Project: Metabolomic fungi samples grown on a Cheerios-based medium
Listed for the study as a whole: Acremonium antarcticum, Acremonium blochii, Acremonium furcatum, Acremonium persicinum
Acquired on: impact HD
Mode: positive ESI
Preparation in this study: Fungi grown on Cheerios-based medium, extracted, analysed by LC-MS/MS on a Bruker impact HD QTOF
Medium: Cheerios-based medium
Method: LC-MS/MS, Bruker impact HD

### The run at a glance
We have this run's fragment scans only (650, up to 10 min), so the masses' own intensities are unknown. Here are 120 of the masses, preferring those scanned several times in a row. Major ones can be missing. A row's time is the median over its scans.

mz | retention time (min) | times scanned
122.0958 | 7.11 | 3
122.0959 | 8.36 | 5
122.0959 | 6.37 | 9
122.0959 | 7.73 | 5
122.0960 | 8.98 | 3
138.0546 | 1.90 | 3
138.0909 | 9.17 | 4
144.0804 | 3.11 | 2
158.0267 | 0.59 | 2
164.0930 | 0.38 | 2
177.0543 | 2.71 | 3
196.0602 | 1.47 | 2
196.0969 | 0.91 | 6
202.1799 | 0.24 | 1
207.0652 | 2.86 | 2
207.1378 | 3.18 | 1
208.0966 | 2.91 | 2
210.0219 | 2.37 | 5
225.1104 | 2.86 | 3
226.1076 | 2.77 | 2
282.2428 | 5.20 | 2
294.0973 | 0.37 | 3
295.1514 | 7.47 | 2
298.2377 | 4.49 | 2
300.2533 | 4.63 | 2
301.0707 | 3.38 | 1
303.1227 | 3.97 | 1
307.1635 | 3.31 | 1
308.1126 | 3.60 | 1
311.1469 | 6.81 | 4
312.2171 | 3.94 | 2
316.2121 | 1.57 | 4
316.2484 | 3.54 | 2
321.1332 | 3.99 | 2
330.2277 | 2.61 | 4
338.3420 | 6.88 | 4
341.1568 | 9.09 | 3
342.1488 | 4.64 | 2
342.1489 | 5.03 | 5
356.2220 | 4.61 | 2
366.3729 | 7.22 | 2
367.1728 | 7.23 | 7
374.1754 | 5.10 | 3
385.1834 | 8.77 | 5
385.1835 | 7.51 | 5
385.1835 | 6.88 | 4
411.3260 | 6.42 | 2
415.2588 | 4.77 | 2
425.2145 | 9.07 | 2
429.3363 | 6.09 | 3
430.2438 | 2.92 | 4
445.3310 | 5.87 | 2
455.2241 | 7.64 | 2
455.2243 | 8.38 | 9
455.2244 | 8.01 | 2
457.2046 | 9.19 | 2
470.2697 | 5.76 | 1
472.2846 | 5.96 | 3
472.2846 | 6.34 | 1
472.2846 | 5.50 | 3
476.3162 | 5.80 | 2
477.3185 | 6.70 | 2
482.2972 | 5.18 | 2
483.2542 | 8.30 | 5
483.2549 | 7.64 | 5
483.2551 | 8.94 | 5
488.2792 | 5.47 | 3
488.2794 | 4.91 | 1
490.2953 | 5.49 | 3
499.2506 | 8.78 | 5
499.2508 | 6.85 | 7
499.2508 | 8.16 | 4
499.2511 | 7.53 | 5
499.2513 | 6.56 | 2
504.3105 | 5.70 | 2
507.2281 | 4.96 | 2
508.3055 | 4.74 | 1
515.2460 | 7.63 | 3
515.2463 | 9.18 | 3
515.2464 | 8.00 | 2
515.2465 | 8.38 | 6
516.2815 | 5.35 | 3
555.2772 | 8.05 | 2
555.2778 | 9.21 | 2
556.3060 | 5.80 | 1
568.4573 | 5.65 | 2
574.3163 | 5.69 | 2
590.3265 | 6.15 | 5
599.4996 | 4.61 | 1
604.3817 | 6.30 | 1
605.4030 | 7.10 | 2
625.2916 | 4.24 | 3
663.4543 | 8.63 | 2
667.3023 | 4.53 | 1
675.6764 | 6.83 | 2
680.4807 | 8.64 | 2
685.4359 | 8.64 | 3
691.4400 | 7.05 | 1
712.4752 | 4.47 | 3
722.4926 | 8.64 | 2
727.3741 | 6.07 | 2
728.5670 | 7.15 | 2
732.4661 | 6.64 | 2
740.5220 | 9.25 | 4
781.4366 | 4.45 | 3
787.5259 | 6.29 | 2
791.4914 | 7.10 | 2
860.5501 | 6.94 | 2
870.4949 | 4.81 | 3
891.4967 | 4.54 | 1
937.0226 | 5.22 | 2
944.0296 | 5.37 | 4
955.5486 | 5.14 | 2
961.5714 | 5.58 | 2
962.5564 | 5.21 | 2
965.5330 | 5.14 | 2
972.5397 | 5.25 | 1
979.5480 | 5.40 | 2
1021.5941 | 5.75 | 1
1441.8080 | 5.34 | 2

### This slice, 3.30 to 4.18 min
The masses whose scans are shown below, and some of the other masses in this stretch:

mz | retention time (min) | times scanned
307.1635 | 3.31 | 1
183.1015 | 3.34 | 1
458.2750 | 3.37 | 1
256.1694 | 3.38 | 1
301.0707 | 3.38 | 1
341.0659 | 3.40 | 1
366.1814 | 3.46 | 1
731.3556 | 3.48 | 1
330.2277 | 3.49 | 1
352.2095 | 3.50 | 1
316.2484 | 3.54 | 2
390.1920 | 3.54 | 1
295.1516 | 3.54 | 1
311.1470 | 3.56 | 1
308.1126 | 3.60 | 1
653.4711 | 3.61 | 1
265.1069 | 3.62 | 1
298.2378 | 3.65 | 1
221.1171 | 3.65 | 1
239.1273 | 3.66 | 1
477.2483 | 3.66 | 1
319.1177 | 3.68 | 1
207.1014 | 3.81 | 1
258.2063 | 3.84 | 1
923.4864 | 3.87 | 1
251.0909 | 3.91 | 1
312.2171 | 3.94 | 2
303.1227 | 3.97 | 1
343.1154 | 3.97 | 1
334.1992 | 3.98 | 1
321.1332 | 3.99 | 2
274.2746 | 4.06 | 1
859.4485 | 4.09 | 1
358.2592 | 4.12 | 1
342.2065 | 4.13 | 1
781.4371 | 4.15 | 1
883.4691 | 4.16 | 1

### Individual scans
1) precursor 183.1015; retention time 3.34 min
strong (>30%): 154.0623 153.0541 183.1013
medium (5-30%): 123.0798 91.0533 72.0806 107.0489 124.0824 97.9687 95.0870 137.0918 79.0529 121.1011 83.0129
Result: Ion C10H15O3+, likely [M+H]+ of C10H14O3; structure open. Class: Pyrans.
Fragment ions:
  79.0529 C6H7+ loss of C4H8O3
  83.0129 C4H3O2+ loss of C6H12O
  91.0533 C7H7+ loss of C3H8O3
  107.0489 C7H7O+ loss of C3H8O2
  121.1011 C9H13+ loss of CH2O3
  153.0541 C8H9O3+ loss of C2H6
  183.1013 C10H15O3+ precursor

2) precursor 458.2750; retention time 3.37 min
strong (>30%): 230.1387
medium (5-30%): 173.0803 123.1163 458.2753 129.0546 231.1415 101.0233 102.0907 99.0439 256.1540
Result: Ion C23H40NO8+, likely [M+H]+ of C23H39NO8; structure open. Class: Carboxylic acids and derivatives.
Structure candidates for C23H39NO8 [M+H]+, most likely first:
  CCOC(=O)CCC(=O)OCCN1C(C)(C)CC(OC(=O)CCC(=O)OCC)CC1(C)C (in silico): 22%
  other: 78%
Fragment ions:
  99.0439 C5H7O2+
  101.0233 C4H5O3+
  102.0907 C5H12NO+
  123.1163 C9H15+
  129.0546 C6H9O3+
  173.0803 C8H13O4+
  230.1387 C11H20NO4+
  256.1540 C13H22NO4+
  458.2753 C23H40NO8+ precursor

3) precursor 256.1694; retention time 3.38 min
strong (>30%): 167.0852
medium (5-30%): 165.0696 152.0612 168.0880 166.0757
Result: Ion formula C17H22NO+; adduct and structure open. Class: Benzene and substituted derivatives.
Fragment ions:
  167.0852 C13H11+ loss of C4H11NO

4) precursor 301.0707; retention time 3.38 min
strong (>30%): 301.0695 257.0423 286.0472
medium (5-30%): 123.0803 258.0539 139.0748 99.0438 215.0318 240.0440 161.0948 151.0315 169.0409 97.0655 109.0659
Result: Ion formula C16H13O6+; adduct and structure open.
Fragment ions:
  99.0438 C5H7O2+
  215.0318 C12H7O4+ loss of C4H6O2
  257.0423 C14H9O5+ loss of C2H4O
  301.0695 C16H13O6+ precursor

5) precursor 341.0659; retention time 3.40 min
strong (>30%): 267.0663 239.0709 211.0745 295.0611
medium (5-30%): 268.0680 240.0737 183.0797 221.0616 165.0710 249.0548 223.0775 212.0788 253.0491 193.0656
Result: Ion C18H13O7+, likely [M+H]+ of C18H12O7; structure open.
Fragment ions:
  193.0656 C14H9O+ loss of C4H4O6
  211.0745 C14H11O2+ loss of C4H2O5
  239.0709 C15H11O3+ loss of C3H2O4
  249.0548 C16H9O3+ loss of C2H4O4
  253.0491 C15H9O4+ loss of C3H4O3
  267.0663 C16H11O4+ loss of C2H2O3
  295.0611 C17H11O5+ loss of CH2O2

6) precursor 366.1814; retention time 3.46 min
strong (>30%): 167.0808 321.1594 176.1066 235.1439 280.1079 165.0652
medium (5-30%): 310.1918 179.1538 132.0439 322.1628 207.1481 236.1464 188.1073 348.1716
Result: [M+H]+, C21H23N3O3, CC1(C)C2CC34CCCN3C(=O)C2(CC12Nc1ccccc1C2=O)NC4=O, Brevianamide A [level 2]. Class: Azaspirodecane derivatives.
Fragment ions:
  132.0439 C8H6NO+
  165.0652 C8H9N2O2+
  167.0808 C8H11N2O2+ loss of C13H13NO
  176.1066 C11H14NO+ loss of C10H10N2O2
  179.1538 C11H19N2+ loss of C10H5NO3
  188.1073 C12H14NO+ loss of C9H10N2O2
  207.1481 C12H19N2O+ loss of C9H5NO2
  235.1439 C13H19N2O2+ loss of C8H5NO
  280.1079 C16H14N3O2+ loss of C5H10O
  310.1918 C19H24N3O+ loss of C2O2
  321.1594 C20H21N2O2+ loss of CH3NO
  348.1716 C21H22N3O2+ loss of H2O

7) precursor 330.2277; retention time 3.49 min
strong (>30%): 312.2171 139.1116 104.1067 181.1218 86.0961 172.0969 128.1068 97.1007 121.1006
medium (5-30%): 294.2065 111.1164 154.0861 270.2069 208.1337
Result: Ion C17H32NO5+, likely [M+H]+ of C17H31NO5; structure open.
Fragment ions:
  86.0961 C5H12N+
  97.1007 C7H13+
  104.1067 C5H14NO+
  111.1164 C8H15+
  121.1006 C9H13+
  128.1068 C7H14NO+
  139.1116 C9H15O+ loss of C8H17NO4
  154.0861 C8H12NO2+ loss of C9H20O3
  172.0969 C8H14NO3+ loss of C9H18O2
  181.1218 C11H17O2+ loss of C6H15NO3
  270.2069 C15H28NO3+ loss of C2H4O2
  294.2065 C17H28NO3+ loss of 2 H2O
  312.2171 C17H30NO4+ loss of H2O

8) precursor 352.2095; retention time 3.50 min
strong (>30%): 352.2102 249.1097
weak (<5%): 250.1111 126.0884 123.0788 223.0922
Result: Comes out with scan 7, and together they fit one molecule, C17H31NO5, as [M+H]+ there and [M+Na]+ here. The ion is then C17H31NNaO5+.
Fragment ions:
  126.0884 C5H13NNaO+
  223.0922 C10H16NaO4+ loss of C7H15NO
  249.1097 C12H18NaO4+ loss of C5H13NO
  352.2102 C17H31NNaO5+ precursor

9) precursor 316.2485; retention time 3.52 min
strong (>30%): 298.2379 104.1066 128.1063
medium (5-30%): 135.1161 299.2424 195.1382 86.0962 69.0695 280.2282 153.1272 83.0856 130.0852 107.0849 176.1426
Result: Ion formula C17H34NO4+; adduct and structure open.
Fragment ions:
  69.0695 C5H9+
  83.0856 C6H11+
  86.0962 C5H12N+
  104.1066 C5H14NO+
  107.0849 C8H11+
  128.1063 C7H14NO+ loss of C10H20O3
  130.0852 C6H12NO2+ loss of C11H22O2
  135.1161 C10H15+
  153.1272 C10H17O+ loss of C7H17NO3
  280.2282 C17H30NO2+ loss of 2 H2O
  298.2379 C17H32NO3+ loss of H2O

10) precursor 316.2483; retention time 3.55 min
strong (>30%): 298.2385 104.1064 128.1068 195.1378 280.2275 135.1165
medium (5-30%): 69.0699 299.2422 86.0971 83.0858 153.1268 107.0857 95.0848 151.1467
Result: Ion formula C17H34NO4+; adduct and structure open.
Fragment ions:
  69.0699 C5H9+
  83.0858 C6H11+
  86.0971 C5H12N+
  95.0848 C7H11+
  104.1064 C5H14NO+
  107.0857 C8H11+
  128.1068 C7H14NO+ loss of C10H20O3
  135.1165 C10H15+
  151.1467 C11H19+ loss of C6H15NO4
  153.1268 C10H17O+ loss of C7H17NO3
  280.2275 C17H30NO2+ loss of 2 H2O
  298.2385 C17H32NO3+ loss of H2O

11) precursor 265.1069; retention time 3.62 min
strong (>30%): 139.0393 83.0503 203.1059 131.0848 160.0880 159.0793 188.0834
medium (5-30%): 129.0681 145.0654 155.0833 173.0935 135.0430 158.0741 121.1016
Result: Ion C14H17O5+, likely [M+H]+ of C14H16O5; structure open.
Structure candidates for C14H16O5 [M+H]+, most likely first:
  Infectopyrone, COc1cc(C(C)=CC(C)=CC(=O)O)oc(=O)c1C: 19%
  other: 81%
Fragment ions:
  121.1016 C9H13+ loss of C5H4O5
  131.0848 C10H11+ loss of C4H6O5
  135.0430 C8H7O2+ loss of C6H10O3
  139.0393 C7H7O3+ loss of C7H10O2
  145.0654 C10H9O+ loss of C4H8O4
  159.0793 C11H11O+ loss of C3H6O4
  203.1059 C13H15O2+ loss of CH2O3

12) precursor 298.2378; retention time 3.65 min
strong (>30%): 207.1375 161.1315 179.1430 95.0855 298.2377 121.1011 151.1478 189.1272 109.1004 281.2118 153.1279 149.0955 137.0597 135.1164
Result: Ion C17H32NO3+, likely [M+NH4]+ of C17H28O3; structure open.
Fragment ions:
  95.0855 C7H11+
  109.1004 C8H13+ loss of C9H19NO3
  121.1011 C9H13+ loss of C8H19NO3
  135.1164 C10H15+ loss of C7H17NO3
  137.0597 C8H9O2+
  149.0955 C10H13O+
  151.1478 C11H19+ loss of C6H13NO3
  153.1279 C10H17O+ loss of C7H15NO2
  161.1315 C12H17+
  179.1430 C12H19O+ loss of C5H13NO2
  281.2118 C17H29O3+ loss of NH3
  298.2377 C17H32NO3+ precursor

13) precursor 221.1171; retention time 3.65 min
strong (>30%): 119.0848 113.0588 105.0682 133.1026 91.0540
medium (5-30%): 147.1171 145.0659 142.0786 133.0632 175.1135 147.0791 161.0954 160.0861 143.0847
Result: Ion formula C13H17O3+; adduct and structure open.
Fragment ions:
  91.0540 C7H7+ loss of C6H10O3
  113.0588 C6H9O2+ loss of C7H8O
  119.0848 C9H11+ loss of C4H6O3
  133.0632 C9H9O+ loss of C4H8O2
  143.0847 C11H11+ loss of C2H6O3
  147.0791 C10H11O+ loss of C3H6O2
  147.1171 C11H15+ loss of C2H2O3
  161.0954 C11H13O+ loss of C2H4O2

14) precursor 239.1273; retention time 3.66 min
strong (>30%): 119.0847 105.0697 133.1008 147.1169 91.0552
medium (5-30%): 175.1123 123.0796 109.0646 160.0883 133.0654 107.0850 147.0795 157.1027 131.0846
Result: Ion C13H19O4+, likely [M+H]+ of C13H18O4; structure open.
Fragment ions:
  91.0552 C7H7+ loss of C6H12O4
  105.0697 C8H9+ loss of C5H10O4
  107.0850 C8H11+ loss of C5H8O4
  109.0646 C7H9O+ loss of C6H10O3
  119.0847 C9H11+ loss of C4H8O4
  131.0846 C10H11+ loss of C3H8O4
  133.0654 C9H9O+ loss of C4H10O3
  133.1008 C10H13+ loss of C3H6O4
  147.0795 C10H11O+ loss of C3H8O3
  147.1169 C11H15+ loss of C2H4O4
  175.1123 C12H15O+ loss of CH2O2 + H2O

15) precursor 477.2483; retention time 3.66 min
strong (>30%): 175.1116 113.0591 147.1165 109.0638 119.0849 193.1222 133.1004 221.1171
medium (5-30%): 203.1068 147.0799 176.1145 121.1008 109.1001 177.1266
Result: Comes out with scan 14, and the two masses fit one molecule, C13H18O4, as [M+H]+ there and [2M+H]+ here. That would make the ion C26H37O8+.
Fragment ions:
  109.0638 C7H9O+
  109.1001 C8H13+
  113.0591 C6H9O2+
  119.0849 C9H11+
  121.1008 C9H13+
  133.1004 C10H13+
  147.0799 C10H11O+
  147.1165 C11H15+
  175.1116 C12H15O+
  177.1266 C12H17O+
  193.1222 C12H17O2+
  203.1068 C13H15O2+
  221.1171 C13H17O3+

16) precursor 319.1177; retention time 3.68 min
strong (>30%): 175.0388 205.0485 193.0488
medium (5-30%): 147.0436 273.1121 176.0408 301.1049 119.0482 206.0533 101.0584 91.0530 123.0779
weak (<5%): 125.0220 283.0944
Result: Ion C17H19O6+, likely [M+H]+ of C17H18O6; structure open.
Structure candidates for C17H18O6 [M+H]+, most likely first:
  CC(=CCc1c(O)c2c(c(C)c1C=O)COC2=O)CCC(=O)O: 10%
  other: 90%
Fragment ions:
  91.0530 C7H7+
  101.0584 C5H9O2+
  119.0482 C8H7O+
  125.0220 C6H5O3+ loss of C11H14O3
  147.0436 C9H7O2+ loss of C8H12O4
  175.0388 C10H7O3+ loss of C7H12O3
  193.0488 C10H9O4+ loss of C7H10O2
  205.0485 C11H9O4+ loss of C6H10O2
  273.1121 C16H17O4+ loss of CH2O2
  283.0944 C17H15O4+ loss of 2 H2O
  301.1049 C17H17O5+ loss of H2O

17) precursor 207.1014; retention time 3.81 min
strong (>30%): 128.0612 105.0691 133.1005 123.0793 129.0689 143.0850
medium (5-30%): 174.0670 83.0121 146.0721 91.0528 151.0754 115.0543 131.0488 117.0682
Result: Ion C12H15O3+, likely [M+H]+ of C12H14O3; structure open.
Fragment ions:
  83.0121 C4H3O2+ loss of C8H12O
  91.0528 C7H7+ loss of C5H8O3
  105.0691 C8H9+ loss of C4H6O3
  115.0543 C9H7+ loss of C3H8O3
  129.0689 C10H9+ loss of C2H6O3
  131.0488 C9H7O+ loss of C3H8O2
  133.1005 C10H13+ loss of C2H2O3
  143.0850 C11H11+ loss of CH2O2 + H2O
  151.0754 C9H11O2+ loss of C3H4O

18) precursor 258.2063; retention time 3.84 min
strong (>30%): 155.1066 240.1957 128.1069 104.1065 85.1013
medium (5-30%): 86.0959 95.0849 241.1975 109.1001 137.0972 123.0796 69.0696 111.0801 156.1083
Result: Ion C14H28NO3+, likely [M+H]+ of C14H27NO3; structure open.
Fragment ions:
  69.0696 C5H9+ loss of C9H19NO3
  85.1013 C6H13+ loss of C8H15NO3
  86.0959 C5H12N+ loss of C9H16O3
  95.0849 C7H11+ loss of C7H17NO3
  104.1065 C5H14NO+ loss of C9H14O2
  109.1001 C8H13+ loss of C6H15NO3
  111.0801 C7H11O+ loss of C7H17NO2
  128.1069 C7H14NO+ loss of C7H14O2
  155.1066 C9H15O2+ loss of C5H13NO
  240.1957 C14H26NO2+ loss of H2O

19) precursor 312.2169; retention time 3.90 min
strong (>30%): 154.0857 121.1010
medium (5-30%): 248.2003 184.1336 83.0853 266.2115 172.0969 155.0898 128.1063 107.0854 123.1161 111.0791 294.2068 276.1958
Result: Ion formula C17H30NO4+; adduct and structure open.
Fragment ions:
  83.0853 C6H11+
  107.0854 C8H11+
  111.0791 C7H11O+
  121.1010 C9H13+ loss of C8H17NO4
  123.1161 C9H15+ loss of C8H15NO4
  128.1063 C7H14NO+ loss of C10H16O3
  154.0857 C8H12NO2+ loss of C9H18O2
  172.0969 C8H14NO3+ loss of C9H16O
  184.1336 C10H18NO2+ loss of C7H12O2
  248.2003 C16H26NO+ loss of CH2O2 + H2O
  266.2115 C16H28NO2+ loss of CH2O2
  276.1958 C17H26NO2+ loss of 2 H2O
  294.2068 C17H28NO3+ loss of H2O

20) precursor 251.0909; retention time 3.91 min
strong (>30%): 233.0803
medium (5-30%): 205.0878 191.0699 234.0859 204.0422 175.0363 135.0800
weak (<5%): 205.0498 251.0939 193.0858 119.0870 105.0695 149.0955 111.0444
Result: [M+H]+ of C13H14O5: Citrinin, CC1=C2C(=COC(C)C2C)C(=O)C(C(=O)O)=C1O.
Structure candidates for C13H14O5 [M+H]+, most likely first:
  Citrinin, CC1=C2C(=COC(C)C2C)C(=O)C(C(=O)O)=C1O: 96%
  other: 4%
Fragment ions:
  105.0695 C8H9+ loss of C5H6O5
  111.0444 C6H7O2+ loss of C7H8O3
  135.0800 C9H11O+ loss of C4H4O4
  149.0955 C10H13O+ loss of C3H2O4
  191.0699 C11H11O3+ loss of C2H4O2
  193.0858 C11H13O3+ loss of C2H2O2
  205.0498 C11H9O4+ loss of C2H6O
  233.0803 C13H13O4+ loss of H2O

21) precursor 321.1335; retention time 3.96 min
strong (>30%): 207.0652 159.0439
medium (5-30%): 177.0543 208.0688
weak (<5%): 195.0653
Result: C17H20O6, seen as [M+H]+. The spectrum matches mycophenolic acid, COc1c(C)c2c(c(O)c1CC=C(C)CCC(=O)O)C(=O)OC2 (MSI level 2). Class: Isocoumarans.
Fragment ions:
  159.0439 C10H7O2+ loss of C7H14O4
  177.0543 C10H9O3+ loss of C7H12O3
  195.0653 C10H11O4+ (piece *c1c(O)c2c(c(C)c1OC)COC2=O)
  207.0652 C11H11O4+ (piece *Cc1c(O)c2c(c(C)c1OC)COC2=O)

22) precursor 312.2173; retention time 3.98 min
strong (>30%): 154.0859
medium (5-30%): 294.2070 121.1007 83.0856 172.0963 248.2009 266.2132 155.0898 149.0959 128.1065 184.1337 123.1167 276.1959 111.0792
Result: Ion formula C17H30NO4+; adduct and structure open.
Fragment ions:
  83.0856 C6H11+
  111.0792 C7H11O+
  121.1007 C9H13+ loss of C8H17NO4
  123.1167 C9H15+ loss of C8H15NO4
  128.1065 C7H14NO+ loss of C10H16O3
  149.0959 C10H13O+ loss of C7H17NO3
  154.0859 C8H12NO2+ loss of C9H18O2
  172.0963 C8H14NO3+ loss of C9H16O
  184.1337 C10H18NO2+ loss of C7H12O2
  248.2009 C16H26NO+ loss of CH2O2 + H2O
  276.1959 C17H26NO2+ loss of 2 H2O
  294.2070 C17H28NO3+ loss of H2O

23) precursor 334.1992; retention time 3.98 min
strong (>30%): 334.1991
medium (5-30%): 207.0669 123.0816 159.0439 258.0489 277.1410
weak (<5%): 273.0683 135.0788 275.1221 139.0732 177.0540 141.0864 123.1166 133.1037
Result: Ion formula C17H29NNaO4+; adduct and structure open. Another ion of the same compound would help confirm this.

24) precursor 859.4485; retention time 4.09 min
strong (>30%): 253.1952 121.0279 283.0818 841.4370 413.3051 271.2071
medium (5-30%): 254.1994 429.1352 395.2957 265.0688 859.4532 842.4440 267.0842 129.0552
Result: Ion C46H67O15+, likely [M+H]+ of C46H66O15; structure open. Class: Steroids and steroid derivatives.
Fragment ions:
  121.0279 C7H5O2+
  129.0552 C6H9O3+
  253.1952 C19H25+
  265.0688 C13H13O6+
  267.0842 C13H15O6+
  271.2071 C19H27O+
  283.0818 C13H15O7+
  395.2957 C27H39O2+
  413.3051 C27H41O3+
  841.4370 C46H65O14+ loss of H2O
  859.4532 C46H67O15+ precursor

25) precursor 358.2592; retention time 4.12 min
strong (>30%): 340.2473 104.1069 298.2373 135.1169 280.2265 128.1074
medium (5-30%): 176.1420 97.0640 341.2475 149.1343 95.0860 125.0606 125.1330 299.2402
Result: Ion C19H36NO5+, likely [M+H]+ of C19H35NO5; structure open.
Fragment ions:
  95.0860 C7H11+
  97.0640 C6H9O+
  104.1069 C5H14NO+
  125.0606 C7H9O2+
  125.1330 C9H17+
  128.1074 C7H14NO+
  135.1169 C10H15+
  176.1420 C12H18N+
  280.2265 C17H30NO2+ loss of C2H6O3
  298.2373 C17H32NO3+ loss of C2H4O2
  340.2473 C19H34NO4+ loss of H2O

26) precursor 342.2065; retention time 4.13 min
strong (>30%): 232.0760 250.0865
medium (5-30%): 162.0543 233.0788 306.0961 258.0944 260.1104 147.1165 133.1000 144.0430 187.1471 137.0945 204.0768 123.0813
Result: Ion formula probably C21H28NO3+. Much of the strong signal is not assigned to this ion.

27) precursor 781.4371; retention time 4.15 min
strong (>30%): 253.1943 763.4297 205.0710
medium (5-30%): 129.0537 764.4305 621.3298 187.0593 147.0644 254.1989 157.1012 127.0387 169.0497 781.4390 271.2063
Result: Ion C41H65O14+, likely [M+H]+ of C41H64O14; structure open.
Fragment ions:
  127.0387 C6H7O3+
  129.0537 C6H9O3+
  147.0644 C6H11O4+
  157.1012 C12H13+
  169.0497 C8H9O4+
  187.0593 C8H11O5+
  205.0710 C8H13O6+
  253.1943 C19H25+
  271.2063 C19H27O+
  621.3298 C33H49O11+ loss of C8H16O3
  763.4297 C41H63O13+ loss of H2O
  781.4390 C41H65O14+ precursor

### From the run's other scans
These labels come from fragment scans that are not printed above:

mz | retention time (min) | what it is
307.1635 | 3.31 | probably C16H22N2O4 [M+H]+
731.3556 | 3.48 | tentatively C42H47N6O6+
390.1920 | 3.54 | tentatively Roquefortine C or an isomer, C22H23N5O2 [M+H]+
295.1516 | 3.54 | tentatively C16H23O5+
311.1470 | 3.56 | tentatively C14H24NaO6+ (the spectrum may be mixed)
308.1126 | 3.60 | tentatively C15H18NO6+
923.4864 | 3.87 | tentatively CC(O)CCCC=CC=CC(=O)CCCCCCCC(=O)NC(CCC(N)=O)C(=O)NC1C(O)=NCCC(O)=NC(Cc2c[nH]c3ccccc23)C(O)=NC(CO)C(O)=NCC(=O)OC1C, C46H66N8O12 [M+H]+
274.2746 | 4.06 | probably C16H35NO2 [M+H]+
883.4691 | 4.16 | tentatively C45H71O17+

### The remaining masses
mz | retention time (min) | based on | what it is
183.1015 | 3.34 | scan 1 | probably C10H14O3 [M+H]+
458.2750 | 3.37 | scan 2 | probably C23H39NO8 [M+H]+
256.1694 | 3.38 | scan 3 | C17H22NO+
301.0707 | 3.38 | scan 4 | C16H13O6+
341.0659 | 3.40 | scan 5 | probably C18H12O7 [M+H]+
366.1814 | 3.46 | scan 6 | putatively Brevianamide A, C21H23N3O3 [M+H]+
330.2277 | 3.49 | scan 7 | probably C17H31NO5 [M+H]+
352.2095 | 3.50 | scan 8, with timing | probably [M+Na]+ of the molecule that gives 330.2277 (C17H31NO5)
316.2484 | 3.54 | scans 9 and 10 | C17H34NO4+
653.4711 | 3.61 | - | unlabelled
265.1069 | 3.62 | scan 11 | probably C14H16O5 [M+H]+
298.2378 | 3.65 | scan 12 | probably C17H28O3 [M+NH4]+
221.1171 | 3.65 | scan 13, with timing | probably [M+H-H2O]+ of the molecule that gives 239.1273 (C13H18O4)
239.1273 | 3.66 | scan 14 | probably C13H18O4 [M+H]+
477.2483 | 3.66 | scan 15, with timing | probably [2M+H]+ of the molecule that gives 239.1273 (C13H18O4)
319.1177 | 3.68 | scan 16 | probably C17H18O6 [M+H]+
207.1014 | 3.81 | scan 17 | probably C12H14O3 [M+H]+
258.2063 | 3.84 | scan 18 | probably C14H27NO3 [M+H]+
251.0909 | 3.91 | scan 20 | Citrinin, C13H14O5 [M+H]+
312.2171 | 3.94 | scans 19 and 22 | C17H30NO4+
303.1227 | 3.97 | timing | probably [M+H-H2O]+ of the molecule that gives 321.1332 (putatively mycophenolic acid)
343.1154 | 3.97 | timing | probably [M+Na]+ of the molecule that gives 321.1332 (putatively mycophenolic acid)
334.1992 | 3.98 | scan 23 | probably C17H29NNaO4+
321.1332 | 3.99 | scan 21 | putatively mycophenolic acid, C17H20O6 [M+H]+
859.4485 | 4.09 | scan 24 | probably C46H66O15 [M+H]+
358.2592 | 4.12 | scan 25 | probably C19H35NO5 [M+H]+
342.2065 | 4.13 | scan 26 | tentatively C21H28NO3+ (the spectrum may be mixed)
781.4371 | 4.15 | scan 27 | probably C41H64O14 [M+H]+

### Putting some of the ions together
- At 3.49 min, 2 masses probably come from one molecule, C17H31NO5: 330.2277 [M+H]+ and 352.2095 [M+Na]+.
- At 3.66 min, 3 masses probably come from one molecule, C13H18O4: 239.1273 [M+H]+, 221.1171 [M+H-H2O]+ and 477.2483 [2M+H]+.
- At 3.99 min, 3 masses probably come from one molecule, putatively mycophenolic acid (C17H20O6): 321.1332 [M+H]+, 343.1154 [M+Na]+ and 303.1227 [M+H-H2O]+.